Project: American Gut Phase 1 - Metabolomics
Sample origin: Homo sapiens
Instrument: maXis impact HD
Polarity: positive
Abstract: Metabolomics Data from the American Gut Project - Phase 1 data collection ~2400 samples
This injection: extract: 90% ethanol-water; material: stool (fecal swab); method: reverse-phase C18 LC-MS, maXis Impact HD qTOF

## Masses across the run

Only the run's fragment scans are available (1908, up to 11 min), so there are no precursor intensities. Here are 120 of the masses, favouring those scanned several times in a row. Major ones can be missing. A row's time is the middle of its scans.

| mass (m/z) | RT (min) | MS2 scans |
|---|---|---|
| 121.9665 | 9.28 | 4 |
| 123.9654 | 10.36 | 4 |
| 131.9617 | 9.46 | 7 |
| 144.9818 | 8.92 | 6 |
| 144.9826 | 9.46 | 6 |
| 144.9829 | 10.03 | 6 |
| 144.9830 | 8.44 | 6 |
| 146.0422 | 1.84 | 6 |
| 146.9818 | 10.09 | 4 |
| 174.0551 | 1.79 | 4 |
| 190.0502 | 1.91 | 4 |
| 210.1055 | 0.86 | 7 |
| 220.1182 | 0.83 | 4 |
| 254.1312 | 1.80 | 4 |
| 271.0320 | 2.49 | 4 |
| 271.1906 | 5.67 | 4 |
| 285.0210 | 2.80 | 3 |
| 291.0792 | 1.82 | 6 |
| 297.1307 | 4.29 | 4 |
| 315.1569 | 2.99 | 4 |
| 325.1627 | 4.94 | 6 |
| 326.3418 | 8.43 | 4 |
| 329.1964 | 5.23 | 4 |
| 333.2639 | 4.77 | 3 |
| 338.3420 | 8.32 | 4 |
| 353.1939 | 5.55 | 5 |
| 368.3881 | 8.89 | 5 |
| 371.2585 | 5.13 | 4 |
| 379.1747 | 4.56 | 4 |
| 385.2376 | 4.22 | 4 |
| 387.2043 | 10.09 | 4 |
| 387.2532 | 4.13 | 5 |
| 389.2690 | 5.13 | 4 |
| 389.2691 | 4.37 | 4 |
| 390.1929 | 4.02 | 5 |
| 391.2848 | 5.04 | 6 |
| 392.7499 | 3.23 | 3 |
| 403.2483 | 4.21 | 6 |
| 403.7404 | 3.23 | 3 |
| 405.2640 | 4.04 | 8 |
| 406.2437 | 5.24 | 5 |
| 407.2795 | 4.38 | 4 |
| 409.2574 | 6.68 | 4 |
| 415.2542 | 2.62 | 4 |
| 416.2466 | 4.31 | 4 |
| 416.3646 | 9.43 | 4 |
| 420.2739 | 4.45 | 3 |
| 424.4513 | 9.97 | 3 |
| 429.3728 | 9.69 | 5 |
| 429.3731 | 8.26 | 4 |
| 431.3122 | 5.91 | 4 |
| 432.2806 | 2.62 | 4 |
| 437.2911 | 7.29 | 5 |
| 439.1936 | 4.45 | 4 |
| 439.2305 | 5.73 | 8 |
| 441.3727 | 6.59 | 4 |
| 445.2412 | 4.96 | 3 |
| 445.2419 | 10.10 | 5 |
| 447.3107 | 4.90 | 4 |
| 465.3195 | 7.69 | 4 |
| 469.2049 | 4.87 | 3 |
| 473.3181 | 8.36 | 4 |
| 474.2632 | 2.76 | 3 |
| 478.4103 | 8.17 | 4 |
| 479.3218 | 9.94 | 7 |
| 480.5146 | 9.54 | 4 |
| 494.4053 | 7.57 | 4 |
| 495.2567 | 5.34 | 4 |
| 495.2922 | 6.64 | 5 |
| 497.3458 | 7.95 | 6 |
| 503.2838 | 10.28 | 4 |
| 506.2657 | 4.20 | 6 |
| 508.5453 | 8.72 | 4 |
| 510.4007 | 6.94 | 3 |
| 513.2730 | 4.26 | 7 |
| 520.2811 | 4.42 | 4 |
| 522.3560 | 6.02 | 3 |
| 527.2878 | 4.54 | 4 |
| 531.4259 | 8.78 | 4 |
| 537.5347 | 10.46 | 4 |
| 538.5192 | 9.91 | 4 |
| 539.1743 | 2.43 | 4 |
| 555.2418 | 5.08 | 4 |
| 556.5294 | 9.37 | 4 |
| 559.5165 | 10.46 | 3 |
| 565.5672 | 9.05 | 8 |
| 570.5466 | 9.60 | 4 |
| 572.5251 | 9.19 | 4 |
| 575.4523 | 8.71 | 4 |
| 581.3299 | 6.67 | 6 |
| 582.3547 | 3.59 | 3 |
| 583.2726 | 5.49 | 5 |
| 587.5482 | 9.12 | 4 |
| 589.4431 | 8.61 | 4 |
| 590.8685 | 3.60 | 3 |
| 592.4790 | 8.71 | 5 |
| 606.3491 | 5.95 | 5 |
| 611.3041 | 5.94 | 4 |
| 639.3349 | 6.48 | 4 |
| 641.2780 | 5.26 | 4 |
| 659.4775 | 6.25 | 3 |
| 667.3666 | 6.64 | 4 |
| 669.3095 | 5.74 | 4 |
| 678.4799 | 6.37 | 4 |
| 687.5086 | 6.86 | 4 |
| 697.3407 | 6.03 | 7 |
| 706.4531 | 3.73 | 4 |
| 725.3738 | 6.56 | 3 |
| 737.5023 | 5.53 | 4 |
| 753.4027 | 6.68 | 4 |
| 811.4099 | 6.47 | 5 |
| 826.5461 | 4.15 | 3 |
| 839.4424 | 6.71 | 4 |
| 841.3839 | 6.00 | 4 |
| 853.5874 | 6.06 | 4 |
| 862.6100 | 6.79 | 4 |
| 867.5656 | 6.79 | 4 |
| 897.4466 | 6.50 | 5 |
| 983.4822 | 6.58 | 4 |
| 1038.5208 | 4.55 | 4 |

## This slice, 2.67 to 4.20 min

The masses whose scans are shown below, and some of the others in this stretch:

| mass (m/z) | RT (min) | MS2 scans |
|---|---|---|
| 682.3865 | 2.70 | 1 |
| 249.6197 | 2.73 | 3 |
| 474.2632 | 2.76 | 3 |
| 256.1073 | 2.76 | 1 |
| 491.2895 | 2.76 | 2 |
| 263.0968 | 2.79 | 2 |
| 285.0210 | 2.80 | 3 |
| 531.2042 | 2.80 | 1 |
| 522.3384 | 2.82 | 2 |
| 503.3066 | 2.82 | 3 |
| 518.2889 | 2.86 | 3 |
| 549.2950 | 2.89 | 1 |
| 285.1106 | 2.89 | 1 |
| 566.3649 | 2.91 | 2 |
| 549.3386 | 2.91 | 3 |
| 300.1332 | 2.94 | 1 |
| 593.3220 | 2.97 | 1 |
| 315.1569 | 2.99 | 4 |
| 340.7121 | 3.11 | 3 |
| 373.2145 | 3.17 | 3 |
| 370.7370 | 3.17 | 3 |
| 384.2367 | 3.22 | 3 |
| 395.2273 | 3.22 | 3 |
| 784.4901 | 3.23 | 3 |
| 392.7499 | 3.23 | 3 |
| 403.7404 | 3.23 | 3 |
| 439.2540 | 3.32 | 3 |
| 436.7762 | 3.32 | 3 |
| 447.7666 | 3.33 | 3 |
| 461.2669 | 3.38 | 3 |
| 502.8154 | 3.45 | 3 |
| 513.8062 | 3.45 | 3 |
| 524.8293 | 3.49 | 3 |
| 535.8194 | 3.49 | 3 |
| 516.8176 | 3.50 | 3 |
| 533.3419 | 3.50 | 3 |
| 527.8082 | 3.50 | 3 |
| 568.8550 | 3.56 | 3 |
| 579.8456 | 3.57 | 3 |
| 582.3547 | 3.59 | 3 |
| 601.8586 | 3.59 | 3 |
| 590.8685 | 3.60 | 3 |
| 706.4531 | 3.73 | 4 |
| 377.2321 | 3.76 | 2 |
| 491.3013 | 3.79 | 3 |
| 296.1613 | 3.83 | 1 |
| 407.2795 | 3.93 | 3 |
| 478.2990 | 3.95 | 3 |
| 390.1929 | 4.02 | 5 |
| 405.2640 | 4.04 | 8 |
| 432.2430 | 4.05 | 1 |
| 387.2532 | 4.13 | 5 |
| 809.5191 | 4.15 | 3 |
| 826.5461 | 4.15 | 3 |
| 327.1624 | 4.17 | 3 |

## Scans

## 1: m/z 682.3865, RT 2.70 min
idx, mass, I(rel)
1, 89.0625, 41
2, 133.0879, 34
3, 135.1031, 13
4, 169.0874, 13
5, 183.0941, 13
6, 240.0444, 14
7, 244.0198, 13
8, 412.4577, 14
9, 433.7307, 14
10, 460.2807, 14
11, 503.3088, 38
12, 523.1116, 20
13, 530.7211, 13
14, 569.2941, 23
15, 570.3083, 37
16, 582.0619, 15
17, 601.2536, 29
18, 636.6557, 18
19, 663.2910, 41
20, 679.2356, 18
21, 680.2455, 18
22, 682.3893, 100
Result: Composition C28H60NO17+; not identified further. This scan alone may not settle the call.

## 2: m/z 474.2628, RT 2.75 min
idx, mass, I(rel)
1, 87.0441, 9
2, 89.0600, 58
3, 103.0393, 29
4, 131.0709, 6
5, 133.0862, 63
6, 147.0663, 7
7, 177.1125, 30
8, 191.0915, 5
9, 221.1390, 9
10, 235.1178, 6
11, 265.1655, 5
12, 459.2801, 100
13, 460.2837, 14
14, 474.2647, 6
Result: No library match. No formula scored well. Low-mass fragments fit 131.0709 C6H11O3+, 103.0393 C4H7O3+, 89.0600 C4H9O2+, 87.0441 C4H7O2+. Commonly read as 89.0600 (polyethylene glycol unit), though other structures fit.

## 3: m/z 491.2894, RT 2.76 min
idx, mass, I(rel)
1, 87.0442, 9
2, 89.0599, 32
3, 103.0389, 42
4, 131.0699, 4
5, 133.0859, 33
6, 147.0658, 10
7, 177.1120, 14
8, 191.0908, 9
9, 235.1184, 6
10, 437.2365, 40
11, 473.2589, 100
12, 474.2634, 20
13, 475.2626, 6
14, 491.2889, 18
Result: Ion formula probably C28H44O5P+. This spectrum alone may not be enough to confirm it.

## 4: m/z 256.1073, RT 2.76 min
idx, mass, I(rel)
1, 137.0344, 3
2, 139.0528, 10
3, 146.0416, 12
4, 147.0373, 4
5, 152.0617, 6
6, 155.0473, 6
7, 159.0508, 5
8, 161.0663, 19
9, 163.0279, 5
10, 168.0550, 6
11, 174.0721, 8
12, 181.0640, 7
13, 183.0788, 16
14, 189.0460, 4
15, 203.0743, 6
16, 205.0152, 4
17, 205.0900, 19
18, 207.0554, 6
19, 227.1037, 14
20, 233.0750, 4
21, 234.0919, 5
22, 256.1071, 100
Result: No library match. No formula scored well. Low-mass fragments fit 168.0550 C10H6N3+.

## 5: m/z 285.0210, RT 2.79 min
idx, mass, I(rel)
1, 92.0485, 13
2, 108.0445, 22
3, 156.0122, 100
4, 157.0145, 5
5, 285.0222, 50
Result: [M+H]+ of C10H9ClN4O2S, probably Sulfachloropyridazine, Nc1ccc(S(=O)(=O)Nc2ccc(Cl)nn2)cc1.

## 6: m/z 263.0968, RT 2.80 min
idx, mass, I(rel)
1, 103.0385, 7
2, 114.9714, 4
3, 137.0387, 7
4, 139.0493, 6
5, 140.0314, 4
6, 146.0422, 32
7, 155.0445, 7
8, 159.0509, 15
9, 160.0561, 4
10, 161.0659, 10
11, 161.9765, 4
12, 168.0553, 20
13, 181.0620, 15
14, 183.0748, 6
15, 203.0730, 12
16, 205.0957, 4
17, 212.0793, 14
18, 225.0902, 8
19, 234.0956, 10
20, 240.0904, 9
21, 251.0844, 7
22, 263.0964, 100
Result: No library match. No formula scored well. Low-mass fragments fit 155.0445 C6H7N2O3+.

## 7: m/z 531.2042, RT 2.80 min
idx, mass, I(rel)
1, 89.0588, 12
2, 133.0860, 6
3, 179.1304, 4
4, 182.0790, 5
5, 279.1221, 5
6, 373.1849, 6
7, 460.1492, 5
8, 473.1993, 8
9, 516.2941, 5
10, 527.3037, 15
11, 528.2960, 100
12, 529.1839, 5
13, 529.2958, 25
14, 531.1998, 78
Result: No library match. No formula scored well. Low-mass fragments fit 89.0588 C4H9O2+.

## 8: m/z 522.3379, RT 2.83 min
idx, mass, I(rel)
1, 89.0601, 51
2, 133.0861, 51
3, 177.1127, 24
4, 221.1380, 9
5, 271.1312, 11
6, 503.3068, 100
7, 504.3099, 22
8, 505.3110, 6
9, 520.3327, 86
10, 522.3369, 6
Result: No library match. No formula scored well. Low-mass fragments fit 89.0601 C4H9O2+. Commonly read as 89.0601 (polyethylene glycol unit), though other structures fit.

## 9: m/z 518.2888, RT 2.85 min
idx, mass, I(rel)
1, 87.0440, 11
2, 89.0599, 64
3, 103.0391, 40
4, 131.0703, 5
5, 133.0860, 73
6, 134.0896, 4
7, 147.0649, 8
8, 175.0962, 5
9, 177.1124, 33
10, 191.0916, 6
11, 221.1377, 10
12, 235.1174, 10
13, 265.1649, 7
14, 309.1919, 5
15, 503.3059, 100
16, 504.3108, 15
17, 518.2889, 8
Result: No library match. No formula scored well. Low-mass fragments fit 103.0391 C4H7O3+, 89.0599 C4H9O2+, 87.0440 C4H7O2+. Commonly read as 89.0599 (polyethylene glycol unit), though other structures fit.

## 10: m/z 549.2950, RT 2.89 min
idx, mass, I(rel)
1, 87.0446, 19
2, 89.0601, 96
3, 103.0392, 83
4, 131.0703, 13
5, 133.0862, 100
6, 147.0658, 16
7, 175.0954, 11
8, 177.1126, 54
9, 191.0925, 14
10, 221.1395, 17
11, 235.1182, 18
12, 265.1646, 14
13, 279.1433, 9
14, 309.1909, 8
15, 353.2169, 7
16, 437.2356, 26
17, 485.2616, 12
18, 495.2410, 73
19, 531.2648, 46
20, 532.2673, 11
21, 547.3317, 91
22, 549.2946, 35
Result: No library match. No formula scored well. Low-mass fragments fit 131.0703 C6H11O3+, 103.0392 C4H7O3+, 89.0601 C4H9O2+, 87.0446 C4H7O2+. Commonly read as 89.0601 (polyethylene glycol unit), though other structures fit.

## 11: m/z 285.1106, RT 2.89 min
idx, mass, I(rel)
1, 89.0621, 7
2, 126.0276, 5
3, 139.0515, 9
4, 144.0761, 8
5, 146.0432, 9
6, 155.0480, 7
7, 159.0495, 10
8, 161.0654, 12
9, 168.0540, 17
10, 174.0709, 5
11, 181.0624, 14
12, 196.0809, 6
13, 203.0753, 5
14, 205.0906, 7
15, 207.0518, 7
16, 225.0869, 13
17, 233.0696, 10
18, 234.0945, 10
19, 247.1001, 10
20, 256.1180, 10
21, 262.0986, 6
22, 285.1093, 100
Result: Ion formula probably C15H18NaO4+. This scan alone may not settle the call.

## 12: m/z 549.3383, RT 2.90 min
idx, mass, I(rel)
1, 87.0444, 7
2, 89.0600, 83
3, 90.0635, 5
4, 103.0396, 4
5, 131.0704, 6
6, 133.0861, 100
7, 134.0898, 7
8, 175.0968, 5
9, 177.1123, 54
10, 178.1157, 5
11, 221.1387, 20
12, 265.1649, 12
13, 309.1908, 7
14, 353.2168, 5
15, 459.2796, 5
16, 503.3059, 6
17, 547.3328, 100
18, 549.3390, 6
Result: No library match. No formula scored well. Low-mass fragments fit 131.0704 C6H11O3+, 89.0600 C4H9O2+, 87.0444 C4H7O2+. Commonly read as 89.0600 (polyethylene glycol unit), though other structures fit.

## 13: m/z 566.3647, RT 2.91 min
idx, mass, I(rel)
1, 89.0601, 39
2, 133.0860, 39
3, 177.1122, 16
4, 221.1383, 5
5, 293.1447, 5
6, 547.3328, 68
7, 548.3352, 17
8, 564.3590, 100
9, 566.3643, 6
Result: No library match. No formula scored well. Low-mass fragments fit 89.0601 C4H9O2+. Commonly read as 89.0601 (polyethylene glycol unit), though other structures fit.

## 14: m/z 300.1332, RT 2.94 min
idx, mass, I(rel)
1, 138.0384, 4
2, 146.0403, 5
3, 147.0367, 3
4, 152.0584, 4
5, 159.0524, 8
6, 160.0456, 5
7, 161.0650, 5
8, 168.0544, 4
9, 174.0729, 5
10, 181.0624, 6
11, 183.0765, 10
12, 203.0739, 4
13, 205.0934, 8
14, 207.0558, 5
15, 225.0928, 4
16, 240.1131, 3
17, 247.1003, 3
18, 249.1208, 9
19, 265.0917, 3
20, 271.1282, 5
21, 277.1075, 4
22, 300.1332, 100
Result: Ion formula probably C11H19ClN7O+. This scan alone may not settle the call.

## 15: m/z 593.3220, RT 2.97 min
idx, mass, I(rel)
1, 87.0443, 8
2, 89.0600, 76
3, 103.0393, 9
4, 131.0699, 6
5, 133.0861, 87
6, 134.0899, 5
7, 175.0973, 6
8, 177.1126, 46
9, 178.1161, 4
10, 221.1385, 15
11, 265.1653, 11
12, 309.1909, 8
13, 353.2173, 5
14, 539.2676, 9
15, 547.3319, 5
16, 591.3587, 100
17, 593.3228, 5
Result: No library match. No formula scored well. Low-mass fragments fit 103.0393 C4H7O3+, 89.0600 C4H9O2+, 87.0443 C4H7O2+. Commonly read as 89.0600 (polyethylene glycol unit), though other structures fit.

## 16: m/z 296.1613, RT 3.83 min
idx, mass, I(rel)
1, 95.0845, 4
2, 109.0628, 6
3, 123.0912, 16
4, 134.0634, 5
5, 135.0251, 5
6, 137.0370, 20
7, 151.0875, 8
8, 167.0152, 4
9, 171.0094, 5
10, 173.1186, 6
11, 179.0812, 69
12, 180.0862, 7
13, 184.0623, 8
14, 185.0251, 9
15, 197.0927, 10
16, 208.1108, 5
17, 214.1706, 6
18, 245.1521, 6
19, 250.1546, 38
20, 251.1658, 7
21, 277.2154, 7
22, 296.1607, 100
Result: Ion formula probably C14H22N3O4+. (p = 0.66).
Fragment ions: 296.1607 precursor | 250.1546 C13H20N3O2+ loss of CH2O2 | 197.0927 C9H13N2O3+ loss of C5H9NO | 184.0623 C11H8N2O+• | 179.0812 C9H11N2O2+ | 123.0912 C7H11N2+ | 95.0845 C7H11+

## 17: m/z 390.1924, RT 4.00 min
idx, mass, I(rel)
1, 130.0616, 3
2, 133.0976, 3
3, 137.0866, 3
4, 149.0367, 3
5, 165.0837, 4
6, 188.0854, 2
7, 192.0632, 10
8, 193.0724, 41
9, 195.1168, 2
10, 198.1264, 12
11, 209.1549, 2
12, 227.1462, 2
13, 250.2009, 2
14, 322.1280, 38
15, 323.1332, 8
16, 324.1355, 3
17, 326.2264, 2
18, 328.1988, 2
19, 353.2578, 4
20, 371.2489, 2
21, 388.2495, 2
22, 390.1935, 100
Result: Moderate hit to Roquefortine C, C=CC(C)(C)C12CC3C(O)=NC(=Cc4cnc[nH]4)C(=O)N3C1Nc1ccccc12; C22H23N5O2 as [M+H]+. The formula is firmer than the structure.
Fragment ions: 390.1935 precursor | 322.1280 C17H16N5O2+ loss of C5H8 | 198.1264 C14H16N+ | 193.0724 C8H9N4O2+ | 192.0632 C8H8N4O2+• | 130.0616 C4H8N3O2+

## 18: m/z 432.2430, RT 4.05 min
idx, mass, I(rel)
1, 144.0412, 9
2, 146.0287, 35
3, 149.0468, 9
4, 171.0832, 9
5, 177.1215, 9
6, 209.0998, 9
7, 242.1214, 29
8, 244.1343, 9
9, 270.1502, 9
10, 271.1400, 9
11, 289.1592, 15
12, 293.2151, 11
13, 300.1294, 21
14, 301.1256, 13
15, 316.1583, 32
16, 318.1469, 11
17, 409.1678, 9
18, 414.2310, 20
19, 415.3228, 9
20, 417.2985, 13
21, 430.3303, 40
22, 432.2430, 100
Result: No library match. No formula scored well. Mass differences fit H2O to 414.2310.

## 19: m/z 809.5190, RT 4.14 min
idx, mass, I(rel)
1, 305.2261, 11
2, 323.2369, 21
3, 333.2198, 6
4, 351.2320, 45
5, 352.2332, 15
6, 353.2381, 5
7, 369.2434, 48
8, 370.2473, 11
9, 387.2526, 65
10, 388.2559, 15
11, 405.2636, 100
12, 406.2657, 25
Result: Composition C48H73O10+; not identified further. (p = 1.00).
Fragment ions: 405.2636 C24H37O5+ | 387.2526 C24H35O4+ | 369.2434 C24H33O3+ | 351.2320 C24H31O2+ | 333.2198 C24H29O+ | 323.2369 C23H31O+ | 305.2261 C23H29+

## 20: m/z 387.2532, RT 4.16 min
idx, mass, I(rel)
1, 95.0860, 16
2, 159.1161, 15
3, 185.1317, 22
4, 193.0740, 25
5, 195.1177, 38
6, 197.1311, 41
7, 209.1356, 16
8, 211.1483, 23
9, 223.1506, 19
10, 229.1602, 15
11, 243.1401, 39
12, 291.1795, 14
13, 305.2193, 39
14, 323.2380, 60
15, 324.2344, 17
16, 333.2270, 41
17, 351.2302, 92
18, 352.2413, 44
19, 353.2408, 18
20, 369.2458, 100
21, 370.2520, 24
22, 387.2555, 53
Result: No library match. No formula scored well. Mass differences fit 2 H2O to 351.2302, CH2O2 + H2O to 323.2380. Low-mass fragments fit 159.1161 C12H15+, 95.0860 C7H11+.

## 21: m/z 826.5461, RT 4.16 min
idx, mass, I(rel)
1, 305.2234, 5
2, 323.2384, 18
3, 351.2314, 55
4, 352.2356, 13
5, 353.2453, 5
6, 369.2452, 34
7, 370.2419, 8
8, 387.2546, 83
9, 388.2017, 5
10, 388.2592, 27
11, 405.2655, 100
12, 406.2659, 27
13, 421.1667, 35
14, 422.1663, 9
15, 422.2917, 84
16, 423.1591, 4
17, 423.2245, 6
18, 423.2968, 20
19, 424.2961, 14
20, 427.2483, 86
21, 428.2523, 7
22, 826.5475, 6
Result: Ion formula probably C48H76NO10+. This ion alone may not settle the call. (p = 0.89).
Fragment ions: 826.5475 precursor | 427.2483 C26H35O5+ | 424.2961 C28H40O3+• | 423.1591 C28H23O4+ | 422.2917 C24H40NO5+ | 421.1667 C28H23NO3+• | 405.2655 C27H35NO2+• | 370.2419 C16H36NO8+ | 369.2452 C27H31N+• | 353.2453 C24H33O2+ | 351.2314 C24H31O2+

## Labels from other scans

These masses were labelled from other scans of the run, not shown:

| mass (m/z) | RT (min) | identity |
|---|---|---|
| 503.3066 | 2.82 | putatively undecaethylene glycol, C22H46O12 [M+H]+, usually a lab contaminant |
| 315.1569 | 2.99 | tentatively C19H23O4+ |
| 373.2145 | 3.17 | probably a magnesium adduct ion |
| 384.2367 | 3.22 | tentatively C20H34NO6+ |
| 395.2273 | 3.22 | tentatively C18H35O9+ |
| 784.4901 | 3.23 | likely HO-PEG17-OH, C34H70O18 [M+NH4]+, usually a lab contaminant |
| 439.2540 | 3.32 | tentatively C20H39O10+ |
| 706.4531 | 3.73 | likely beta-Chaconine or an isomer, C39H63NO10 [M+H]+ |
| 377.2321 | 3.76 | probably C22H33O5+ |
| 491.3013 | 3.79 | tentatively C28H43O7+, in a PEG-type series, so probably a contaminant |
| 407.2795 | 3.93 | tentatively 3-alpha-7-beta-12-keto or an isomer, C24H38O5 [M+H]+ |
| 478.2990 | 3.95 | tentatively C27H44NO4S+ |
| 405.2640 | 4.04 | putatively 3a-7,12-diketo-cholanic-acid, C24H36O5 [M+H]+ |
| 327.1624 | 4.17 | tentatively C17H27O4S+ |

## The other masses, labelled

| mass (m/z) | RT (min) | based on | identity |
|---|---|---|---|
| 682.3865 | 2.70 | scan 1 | probably C28H60NO17+ |
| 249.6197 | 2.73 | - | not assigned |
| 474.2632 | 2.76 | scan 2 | not assigned |
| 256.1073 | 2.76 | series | probably a PEG-type polymer or detergent, one of a series 44.026 Da apart in neutral mass |
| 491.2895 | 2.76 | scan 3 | tentatively C28H44O5P+, in a PEG-type series, so probably a contaminant |
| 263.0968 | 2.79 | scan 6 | not assigned |
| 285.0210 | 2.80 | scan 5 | likely Sulfachloropyridazine, C10H9ClN4O2S [M+H]+, often an added standard |
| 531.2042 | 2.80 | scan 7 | not assigned |
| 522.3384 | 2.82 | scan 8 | not assigned |
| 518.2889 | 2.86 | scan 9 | not assigned |
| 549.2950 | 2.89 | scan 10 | not assigned |
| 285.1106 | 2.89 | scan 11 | tentatively C15H18NaO4+ |
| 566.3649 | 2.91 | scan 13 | not assigned |
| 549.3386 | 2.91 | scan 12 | not assigned |
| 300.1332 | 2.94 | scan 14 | tentatively C11H19ClN7O+ |
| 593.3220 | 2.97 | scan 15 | not assigned |
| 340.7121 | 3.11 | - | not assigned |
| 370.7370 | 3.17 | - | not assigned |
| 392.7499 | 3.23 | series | probably a PEG-type polymer or detergent, one of a series 44.026 Da apart in neutral mass |
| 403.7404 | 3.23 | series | probably a PEG-type polymer or detergent, one of a series 44.026 Da apart in neutral mass |
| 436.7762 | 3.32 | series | probably a PEG-type polymer or detergent, one of a series 44.026 Da apart in neutral mass |
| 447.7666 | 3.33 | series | probably a PEG-type polymer or detergent, one of a series 44.026 Da apart in neutral mass |
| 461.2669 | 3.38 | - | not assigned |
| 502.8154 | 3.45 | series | probably a PEG-type polymer or detergent, one of a series 44.026 Da apart in neutral mass |
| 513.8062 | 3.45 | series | probably a PEG-type polymer or detergent, one of a series 44.026 Da apart in neutral mass |
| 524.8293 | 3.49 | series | probably a PEG-type polymer or detergent, one of a series 44.026 Da apart in neutral mass |
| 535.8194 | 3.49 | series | probably a PEG-type polymer or detergent, one of a series 44.026 Da apart in neutral mass |
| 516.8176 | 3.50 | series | probably a PEG-type polymer or detergent, one of a series 44.026 Da apart in neutral mass |
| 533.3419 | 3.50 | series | probably a PEG-type polymer or detergent, one of a series 44.026 Da apart in neutral mass |
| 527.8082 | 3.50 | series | probably a PEG-type polymer or detergent, one of a series 44.026 Da apart in neutral mass |
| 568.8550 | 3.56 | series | probably a PEG-type polymer or detergent, one of a series 44.026 Da apart in neutral mass |
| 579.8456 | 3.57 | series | probably a PEG-type polymer or detergent, one of a series 44.026 Da apart in neutral mass |
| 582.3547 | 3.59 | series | probably a PEG-type polymer or detergent, one of a series 44.026 Da apart in neutral mass |
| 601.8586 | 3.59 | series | probably a PEG-type polymer or detergent, one of a series 44.026 Da apart in neutral mass |
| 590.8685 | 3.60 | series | probably a PEG-type polymer or detergent, one of a series 44.026 Da apart in neutral mass |
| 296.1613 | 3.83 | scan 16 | tentatively C14H22N3O4+ |
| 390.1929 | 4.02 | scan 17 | tentatively Roquefortine C or an isomer, C22H23N5O2 [M+H]+ |
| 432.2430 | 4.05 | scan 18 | not assigned |
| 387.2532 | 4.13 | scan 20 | not assigned |
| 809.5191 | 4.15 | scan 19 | C48H73O10+ |
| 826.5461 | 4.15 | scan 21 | tentatively C48H76NO10+ |